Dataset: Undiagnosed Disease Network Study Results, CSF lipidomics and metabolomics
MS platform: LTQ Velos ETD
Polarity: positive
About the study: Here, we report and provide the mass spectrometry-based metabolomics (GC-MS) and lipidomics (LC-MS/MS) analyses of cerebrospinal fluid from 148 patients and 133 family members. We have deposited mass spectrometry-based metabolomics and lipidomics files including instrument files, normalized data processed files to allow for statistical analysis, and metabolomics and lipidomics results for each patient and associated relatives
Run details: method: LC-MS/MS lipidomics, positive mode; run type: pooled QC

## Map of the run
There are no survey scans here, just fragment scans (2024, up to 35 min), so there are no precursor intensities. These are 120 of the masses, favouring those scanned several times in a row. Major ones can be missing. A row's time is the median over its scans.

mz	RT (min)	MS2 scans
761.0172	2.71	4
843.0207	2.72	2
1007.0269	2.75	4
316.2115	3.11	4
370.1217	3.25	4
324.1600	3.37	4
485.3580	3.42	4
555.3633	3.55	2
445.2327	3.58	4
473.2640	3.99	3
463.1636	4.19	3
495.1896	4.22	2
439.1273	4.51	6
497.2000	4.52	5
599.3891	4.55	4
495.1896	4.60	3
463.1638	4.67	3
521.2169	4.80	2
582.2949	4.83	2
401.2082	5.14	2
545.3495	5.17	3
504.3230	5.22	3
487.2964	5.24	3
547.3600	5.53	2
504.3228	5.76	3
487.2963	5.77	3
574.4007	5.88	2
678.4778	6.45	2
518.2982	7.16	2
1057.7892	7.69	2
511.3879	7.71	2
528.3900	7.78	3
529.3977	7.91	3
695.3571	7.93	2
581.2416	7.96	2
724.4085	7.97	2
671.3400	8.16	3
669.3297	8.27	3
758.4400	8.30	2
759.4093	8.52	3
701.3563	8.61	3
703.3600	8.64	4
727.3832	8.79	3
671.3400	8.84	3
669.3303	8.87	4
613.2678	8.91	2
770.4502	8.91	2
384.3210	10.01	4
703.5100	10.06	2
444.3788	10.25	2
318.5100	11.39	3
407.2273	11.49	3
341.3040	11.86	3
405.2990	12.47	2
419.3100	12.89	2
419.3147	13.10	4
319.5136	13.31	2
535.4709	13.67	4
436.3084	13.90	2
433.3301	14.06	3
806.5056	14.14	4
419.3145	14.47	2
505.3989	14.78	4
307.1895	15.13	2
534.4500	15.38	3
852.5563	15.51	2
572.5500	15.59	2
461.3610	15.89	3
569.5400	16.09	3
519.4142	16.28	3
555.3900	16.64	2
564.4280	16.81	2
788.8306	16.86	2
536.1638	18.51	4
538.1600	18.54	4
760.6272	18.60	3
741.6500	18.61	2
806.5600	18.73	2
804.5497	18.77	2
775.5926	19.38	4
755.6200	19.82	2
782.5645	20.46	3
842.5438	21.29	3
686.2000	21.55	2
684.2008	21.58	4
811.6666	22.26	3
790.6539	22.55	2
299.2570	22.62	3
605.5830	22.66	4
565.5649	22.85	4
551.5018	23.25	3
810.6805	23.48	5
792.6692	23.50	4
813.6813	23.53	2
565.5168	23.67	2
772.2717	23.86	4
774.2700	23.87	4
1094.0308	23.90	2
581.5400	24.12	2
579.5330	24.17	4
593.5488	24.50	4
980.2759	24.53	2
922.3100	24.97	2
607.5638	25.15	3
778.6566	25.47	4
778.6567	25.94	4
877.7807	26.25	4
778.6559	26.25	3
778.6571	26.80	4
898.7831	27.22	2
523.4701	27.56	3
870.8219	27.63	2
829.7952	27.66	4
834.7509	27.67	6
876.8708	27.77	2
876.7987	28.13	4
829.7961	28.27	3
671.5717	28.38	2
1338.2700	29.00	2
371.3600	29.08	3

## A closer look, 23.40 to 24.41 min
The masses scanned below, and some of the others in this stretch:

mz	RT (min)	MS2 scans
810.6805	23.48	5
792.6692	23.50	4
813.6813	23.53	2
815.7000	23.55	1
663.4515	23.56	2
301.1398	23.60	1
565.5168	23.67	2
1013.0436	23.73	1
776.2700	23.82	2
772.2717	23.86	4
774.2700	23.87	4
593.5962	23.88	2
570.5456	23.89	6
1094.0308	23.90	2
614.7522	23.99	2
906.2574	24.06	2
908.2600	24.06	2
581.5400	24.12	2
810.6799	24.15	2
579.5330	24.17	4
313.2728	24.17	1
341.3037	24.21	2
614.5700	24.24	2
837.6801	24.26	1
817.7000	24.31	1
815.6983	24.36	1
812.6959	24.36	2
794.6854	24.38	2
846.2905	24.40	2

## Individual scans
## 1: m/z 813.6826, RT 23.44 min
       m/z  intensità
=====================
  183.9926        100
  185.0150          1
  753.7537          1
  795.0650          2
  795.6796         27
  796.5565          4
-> Best ion formula, uncertain: C47H94N2O6P+. A better scan would help confirm this.
Fragment ions: 183.9926: C7H5O4P+•

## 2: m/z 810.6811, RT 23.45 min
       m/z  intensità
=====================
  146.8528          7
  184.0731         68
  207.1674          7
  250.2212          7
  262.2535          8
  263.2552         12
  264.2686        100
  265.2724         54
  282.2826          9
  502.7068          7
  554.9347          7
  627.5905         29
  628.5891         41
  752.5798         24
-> Fragments are those of a hexosylceramide. Mass fits HexCer 18:1;O2/24:1, C48H91NO8, as [M+H]+. Double-bond positions are not determined.
Fragment ions: 262.2535: C18H32N+; 264.2686: C18H34N+; 627.5905: C39H79O5+ loss of C9H13NO3

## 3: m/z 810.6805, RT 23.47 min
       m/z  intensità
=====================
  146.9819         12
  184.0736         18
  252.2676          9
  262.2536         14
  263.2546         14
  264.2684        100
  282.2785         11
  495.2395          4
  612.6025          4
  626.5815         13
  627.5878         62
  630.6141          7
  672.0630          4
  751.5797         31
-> HexCer 18:1;O2/24:1, C48H91NO8, [M+H]+; hexosylceramide by its class-specific fragments.
Fragment ions: 252.2676: C17H34N+; 262.2536: C18H32N+; 264.2684: C18H34N+; 282.2785: C18H36NO+

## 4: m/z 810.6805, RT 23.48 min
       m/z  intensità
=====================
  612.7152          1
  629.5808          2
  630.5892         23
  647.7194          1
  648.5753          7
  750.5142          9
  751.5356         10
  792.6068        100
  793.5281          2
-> Best ion formula, uncertain: C48H92NO8+. A better scan would help confirm this. Some main peaks are unassigned, so the spectrum may be mixed.

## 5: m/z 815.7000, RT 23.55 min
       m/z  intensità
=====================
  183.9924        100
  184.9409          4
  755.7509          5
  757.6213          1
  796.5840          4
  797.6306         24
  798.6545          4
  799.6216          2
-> Tentatively the lipid SM 42:1;O2 (C47H95N2O6P, [M+H]+). A better scan would help confirm this.
Fragment ions: 183.9924: C7H5O4P+•

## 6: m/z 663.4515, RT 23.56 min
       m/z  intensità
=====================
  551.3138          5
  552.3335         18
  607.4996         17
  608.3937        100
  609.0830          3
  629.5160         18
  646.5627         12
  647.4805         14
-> Ion formula C42H64O4P+; adduct and structure open. A better scan would help confirm this.

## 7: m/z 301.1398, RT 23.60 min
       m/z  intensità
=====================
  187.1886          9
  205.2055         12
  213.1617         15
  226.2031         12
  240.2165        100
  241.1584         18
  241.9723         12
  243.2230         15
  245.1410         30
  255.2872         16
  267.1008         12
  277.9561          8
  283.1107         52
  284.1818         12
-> Best ion formula, uncertain: C16H22NaO4+. A better scan would help confirm this.

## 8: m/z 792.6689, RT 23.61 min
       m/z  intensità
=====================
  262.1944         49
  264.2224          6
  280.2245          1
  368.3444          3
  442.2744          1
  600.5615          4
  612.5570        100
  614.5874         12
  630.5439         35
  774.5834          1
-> Tentatively the lipid HexCer 42:2;O2 (C48H91NO8, [M+H-H2O]+). A better scan would help confirm this.
Fragment ions: 612.5570: C37H74NO5+ loss of C11H16O2; 614.5874: C41H76NO2+ loss of C7H14O5; 630.5439: C40H72NO4+ loss of C8H18O3

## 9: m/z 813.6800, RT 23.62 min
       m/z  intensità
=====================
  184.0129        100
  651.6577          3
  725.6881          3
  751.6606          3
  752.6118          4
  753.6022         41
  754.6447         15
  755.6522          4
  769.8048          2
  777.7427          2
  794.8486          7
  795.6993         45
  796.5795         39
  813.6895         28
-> Tentatively the lipid SM 42:2;O2 (C47H93N2O6P, [M+H]+). A better scan would help confirm this.
Fragment ions: 753.6022: C44H84NO6P+•; 754.6447: C45H89NO5P+ loss of C2H5NO; 813.6895: precursor

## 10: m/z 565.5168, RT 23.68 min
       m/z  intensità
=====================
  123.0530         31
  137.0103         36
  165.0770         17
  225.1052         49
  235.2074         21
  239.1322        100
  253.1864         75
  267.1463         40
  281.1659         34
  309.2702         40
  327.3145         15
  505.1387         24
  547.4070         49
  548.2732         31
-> Ion formula C36H69O4+; adduct and structure open. A better scan would help confirm this.

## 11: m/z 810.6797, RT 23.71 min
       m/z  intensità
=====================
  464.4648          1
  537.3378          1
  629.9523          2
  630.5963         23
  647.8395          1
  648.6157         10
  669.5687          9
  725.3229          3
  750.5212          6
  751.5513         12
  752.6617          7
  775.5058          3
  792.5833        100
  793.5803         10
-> Ion formula C48H92NO8+; adduct and structure open. A better scan would help confirm this. Some main peaks are unassigned, so the spectrum may be mixed.

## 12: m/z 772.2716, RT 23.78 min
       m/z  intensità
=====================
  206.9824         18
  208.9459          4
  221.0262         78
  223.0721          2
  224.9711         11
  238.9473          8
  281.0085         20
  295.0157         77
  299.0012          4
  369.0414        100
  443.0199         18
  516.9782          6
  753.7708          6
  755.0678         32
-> Likely siloxane background ion. A better scan would help confirm this.

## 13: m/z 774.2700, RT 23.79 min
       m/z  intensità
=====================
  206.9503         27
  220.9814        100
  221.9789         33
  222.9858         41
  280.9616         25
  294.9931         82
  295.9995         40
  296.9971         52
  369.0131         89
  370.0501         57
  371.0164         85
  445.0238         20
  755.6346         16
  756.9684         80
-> Likely siloxane background ion. A better scan would help confirm this.

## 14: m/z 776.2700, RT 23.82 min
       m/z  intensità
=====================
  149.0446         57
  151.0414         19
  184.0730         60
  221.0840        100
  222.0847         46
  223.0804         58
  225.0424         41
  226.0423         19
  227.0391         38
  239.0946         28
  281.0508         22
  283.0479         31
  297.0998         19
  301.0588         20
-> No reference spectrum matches. Formula: undetermined. Small ions: 149.0446 C5H9O5+.

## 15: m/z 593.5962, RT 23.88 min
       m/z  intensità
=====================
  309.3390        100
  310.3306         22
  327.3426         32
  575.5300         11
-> Ion C38H77N2O2+, likely [M+H]+ of C38H76N2O2; structure open. Class: Fatty Acyls.
Chance of each structure for C38H76N2O2 [M+H]+: CCCCCCCCCCCCCCCCCC(=O)NCCNC(=O)CCCCCCCCCCCCCCCCC, p=0.48; something else, p=0.52

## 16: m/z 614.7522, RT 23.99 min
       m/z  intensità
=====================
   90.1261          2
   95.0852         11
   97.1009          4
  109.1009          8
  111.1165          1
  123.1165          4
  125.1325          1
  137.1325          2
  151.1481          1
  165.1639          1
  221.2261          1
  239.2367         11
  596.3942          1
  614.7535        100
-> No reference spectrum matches. Formula: undetermined. Small ions: 165.1639 C12H21+, 151.1481 C11H19+, 137.1325 C10H17+, 125.1325 C9H17+, 123.1165 C9H15+, 111.1165 C8H15+, 109.1009 C8H13+, 97.1009 C7H13+, 95.0852 C7H11+.

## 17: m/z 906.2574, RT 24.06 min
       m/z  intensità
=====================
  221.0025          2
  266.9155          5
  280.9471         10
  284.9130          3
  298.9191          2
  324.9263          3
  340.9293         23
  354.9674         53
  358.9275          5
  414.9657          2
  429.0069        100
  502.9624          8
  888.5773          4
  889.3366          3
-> Likely siloxane background ion. A better scan would help confirm this.

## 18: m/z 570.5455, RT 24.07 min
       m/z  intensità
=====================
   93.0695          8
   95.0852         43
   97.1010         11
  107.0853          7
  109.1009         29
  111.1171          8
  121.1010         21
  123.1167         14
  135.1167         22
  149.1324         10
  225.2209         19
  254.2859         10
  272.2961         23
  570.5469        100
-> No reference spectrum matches. Formula: undetermined. Small ions: 149.1324 C11H17+, 135.1167 C10H15+, 123.1167 C9H15+, 121.1010 C9H13+, 111.1171 C8H15+, 109.1009 C8H13+, 107.0853 C8H11+, 97.1010 C7H13+, 95.0852 C7H11+, 93.0695 C7H9+.

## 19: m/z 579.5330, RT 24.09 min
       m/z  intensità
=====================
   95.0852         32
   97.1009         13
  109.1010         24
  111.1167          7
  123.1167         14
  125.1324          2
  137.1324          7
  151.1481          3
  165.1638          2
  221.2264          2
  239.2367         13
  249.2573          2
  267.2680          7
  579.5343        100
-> Ion formula C37H71O4+; adduct and structure open. Class: Glycerolipids.
Fragment ions: 95.0852: C7H11+; 97.1009: C7H13+; 109.1010: C8H13+; 111.1167: C8H15+; 123.1167: C9H15+; 125.1324: C9H17+; 137.1324: C10H17+; 151.1481: C11H19+; 165.1638: C12H21+; 221.2264: C16H29+; 239.2367: C16H31O+; 249.2573: C18H33+; 267.2680: C18H35O+; 579.5343: precursor

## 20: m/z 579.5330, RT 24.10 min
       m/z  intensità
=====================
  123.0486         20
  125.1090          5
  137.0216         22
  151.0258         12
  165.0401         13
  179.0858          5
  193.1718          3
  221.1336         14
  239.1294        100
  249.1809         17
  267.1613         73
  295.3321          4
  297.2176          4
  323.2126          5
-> Ion formula C37H71O4+; adduct and structure open. A better scan would help confirm this.

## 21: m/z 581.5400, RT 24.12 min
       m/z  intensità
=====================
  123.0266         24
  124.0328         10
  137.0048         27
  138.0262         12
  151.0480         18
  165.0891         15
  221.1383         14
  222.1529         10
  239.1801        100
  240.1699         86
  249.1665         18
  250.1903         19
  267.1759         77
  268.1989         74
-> Ion formula C37H71O4+; adduct and structure open. The selected precursor is its M+2 isotope peak.

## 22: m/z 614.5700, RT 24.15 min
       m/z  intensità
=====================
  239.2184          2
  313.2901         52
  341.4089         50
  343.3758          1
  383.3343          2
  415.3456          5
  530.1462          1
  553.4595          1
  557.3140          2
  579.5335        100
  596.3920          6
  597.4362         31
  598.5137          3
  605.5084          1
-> Best ion formula, uncertain: C37H76NO5+.

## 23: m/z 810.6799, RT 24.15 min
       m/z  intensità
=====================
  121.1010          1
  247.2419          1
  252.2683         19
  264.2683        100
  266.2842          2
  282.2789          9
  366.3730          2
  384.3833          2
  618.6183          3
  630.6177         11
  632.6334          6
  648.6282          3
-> Lipid: HexCer 18:1;O2/24:1 (C48H91NO8, [M+H]+).
Fragment ions: 252.2683: C17H34N+; 264.2683: C18H34N+; 282.2789: C18H36NO+; 630.6177: C42H80NO2+ loss of C6H12O6; 632.6334: C42H82NO2+ loss of C6H10O6

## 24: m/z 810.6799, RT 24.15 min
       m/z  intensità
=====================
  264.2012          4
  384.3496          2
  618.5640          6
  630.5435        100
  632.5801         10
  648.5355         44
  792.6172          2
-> Tentatively the lipid HexCer 42:1;O3 (C48H93NO9, [M+H-H2O]+).
Fragment ions: 618.5640: C36H76NO6+ loss of C12H16O2; 632.5801: C37H78NO6+ loss of C11H14O2

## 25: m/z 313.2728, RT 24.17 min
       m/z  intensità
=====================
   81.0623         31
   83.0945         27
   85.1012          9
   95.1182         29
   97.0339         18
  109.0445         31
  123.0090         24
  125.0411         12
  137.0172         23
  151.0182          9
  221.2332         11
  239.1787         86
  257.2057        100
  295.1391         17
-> Best ion formula, uncertain: C19H37O3+. A better scan would help confirm this. Some main peaks are unassigned, so the spectrum may be mixed.

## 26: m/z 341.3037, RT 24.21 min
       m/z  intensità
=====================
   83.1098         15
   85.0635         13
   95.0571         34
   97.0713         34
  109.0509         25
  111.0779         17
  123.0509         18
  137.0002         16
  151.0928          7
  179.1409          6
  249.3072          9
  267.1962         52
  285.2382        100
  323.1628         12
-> Ion formula C21H41O3+; adduct and structure open. A better scan would help confirm this. Some main peaks are unassigned, so the spectrum may be mixed.

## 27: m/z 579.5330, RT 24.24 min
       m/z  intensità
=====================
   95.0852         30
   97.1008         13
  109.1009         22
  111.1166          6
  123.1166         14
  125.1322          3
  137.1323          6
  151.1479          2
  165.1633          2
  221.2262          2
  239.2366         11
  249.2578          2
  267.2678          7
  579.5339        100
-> Ion formula C37H71O4+; adduct and structure open. Class: Glycerolipids.
Fragment ions: 95.0852: C7H11+; 97.1008: C7H13+; 109.1009: C8H13+; 111.1166: C8H15+; 123.1166: C9H15+; 125.1322: C9H17+; 137.1323: C10H17+; 151.1479: C11H19+; 165.1633: C12H21+; 221.2262: C16H29+; 239.2366: C16H31O+; 249.2578: C18H33+; 267.2678: C18H35O+; 579.5339: precursor

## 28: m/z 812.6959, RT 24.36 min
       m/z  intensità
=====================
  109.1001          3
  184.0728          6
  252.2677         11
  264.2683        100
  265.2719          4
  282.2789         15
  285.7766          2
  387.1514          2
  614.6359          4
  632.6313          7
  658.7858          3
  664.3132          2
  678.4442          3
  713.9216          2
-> Level 3: HexCer 18:1;O2/24:0 | C48H93NO8 | [M+H]+.
Fragment ions: 252.2677: C17H34N+; 264.2683: C18H34N+; 282.2789: C18H36NO+; 632.6313: C42H82NO2+ loss of C6H12O6

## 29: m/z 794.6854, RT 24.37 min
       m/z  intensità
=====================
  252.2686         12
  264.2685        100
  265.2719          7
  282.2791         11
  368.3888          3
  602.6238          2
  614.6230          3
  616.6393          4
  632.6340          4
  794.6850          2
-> Ion C48H92NO7+, likely [M+H-H2O]+ of C48H93NO8; structure open. Class: Sphingolipids.
Fragment ions: 252.2686: C17H34N+; 264.2685: C18H34N+; 282.2791: C18H36NO+; 616.6393: C42H82NO+ loss of C6H10O6; 794.6850: precursor

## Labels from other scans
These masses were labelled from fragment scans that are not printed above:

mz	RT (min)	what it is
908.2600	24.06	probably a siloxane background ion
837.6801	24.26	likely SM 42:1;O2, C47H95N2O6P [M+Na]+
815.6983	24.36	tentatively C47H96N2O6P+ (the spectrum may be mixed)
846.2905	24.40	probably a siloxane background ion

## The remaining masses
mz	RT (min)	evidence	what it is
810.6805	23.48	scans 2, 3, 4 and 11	HexCer 18:1;O2/24:1, C48H91NO8 [M+H]+
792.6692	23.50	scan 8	tentatively HexCer 42:2;O2, C48H91NO8 [M+H-H2O]+
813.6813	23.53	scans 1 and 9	tentatively SM 42:2;O2, C47H93N2O6P [M+H]+
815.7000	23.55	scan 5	tentatively SM 42:1;O2, C47H95N2O6P [M+H]+
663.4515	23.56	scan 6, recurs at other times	probably C42H64O4P+ (perhaps background, or a peak's tail)
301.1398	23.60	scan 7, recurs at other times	tentatively C16H22NaO4+ (perhaps background, or a peak's tail)
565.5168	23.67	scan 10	probably C36H69O4+
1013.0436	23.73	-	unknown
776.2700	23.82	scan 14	unknown
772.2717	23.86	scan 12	probably a siloxane background ion
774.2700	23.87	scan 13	probably a siloxane background ion
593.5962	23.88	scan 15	probably C38H76N2O2 [M+H]+
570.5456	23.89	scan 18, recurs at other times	unknown (perhaps background, or a peak's tail)
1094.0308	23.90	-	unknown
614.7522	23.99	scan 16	unknown
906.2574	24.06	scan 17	probably a siloxane background ion
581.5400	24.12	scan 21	perhaps an isotope peak of C37H71O4+
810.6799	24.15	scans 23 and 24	HexCer 18:1;O2/24:1, C48H91NO8 [M+H]+
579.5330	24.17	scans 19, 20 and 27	C37H71O4+
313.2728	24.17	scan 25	tentatively C19H37O3+ (the spectrum may be mixed)
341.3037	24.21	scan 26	probably C21H41O3+ (the spectrum may be mixed)
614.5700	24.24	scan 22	tentatively C37H76NO5+
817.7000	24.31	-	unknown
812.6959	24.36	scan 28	HexCer 18:1;O2/24:0, C48H93NO8 [M+H]+
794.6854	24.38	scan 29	probably C48H93NO8 [M+H-H2O]+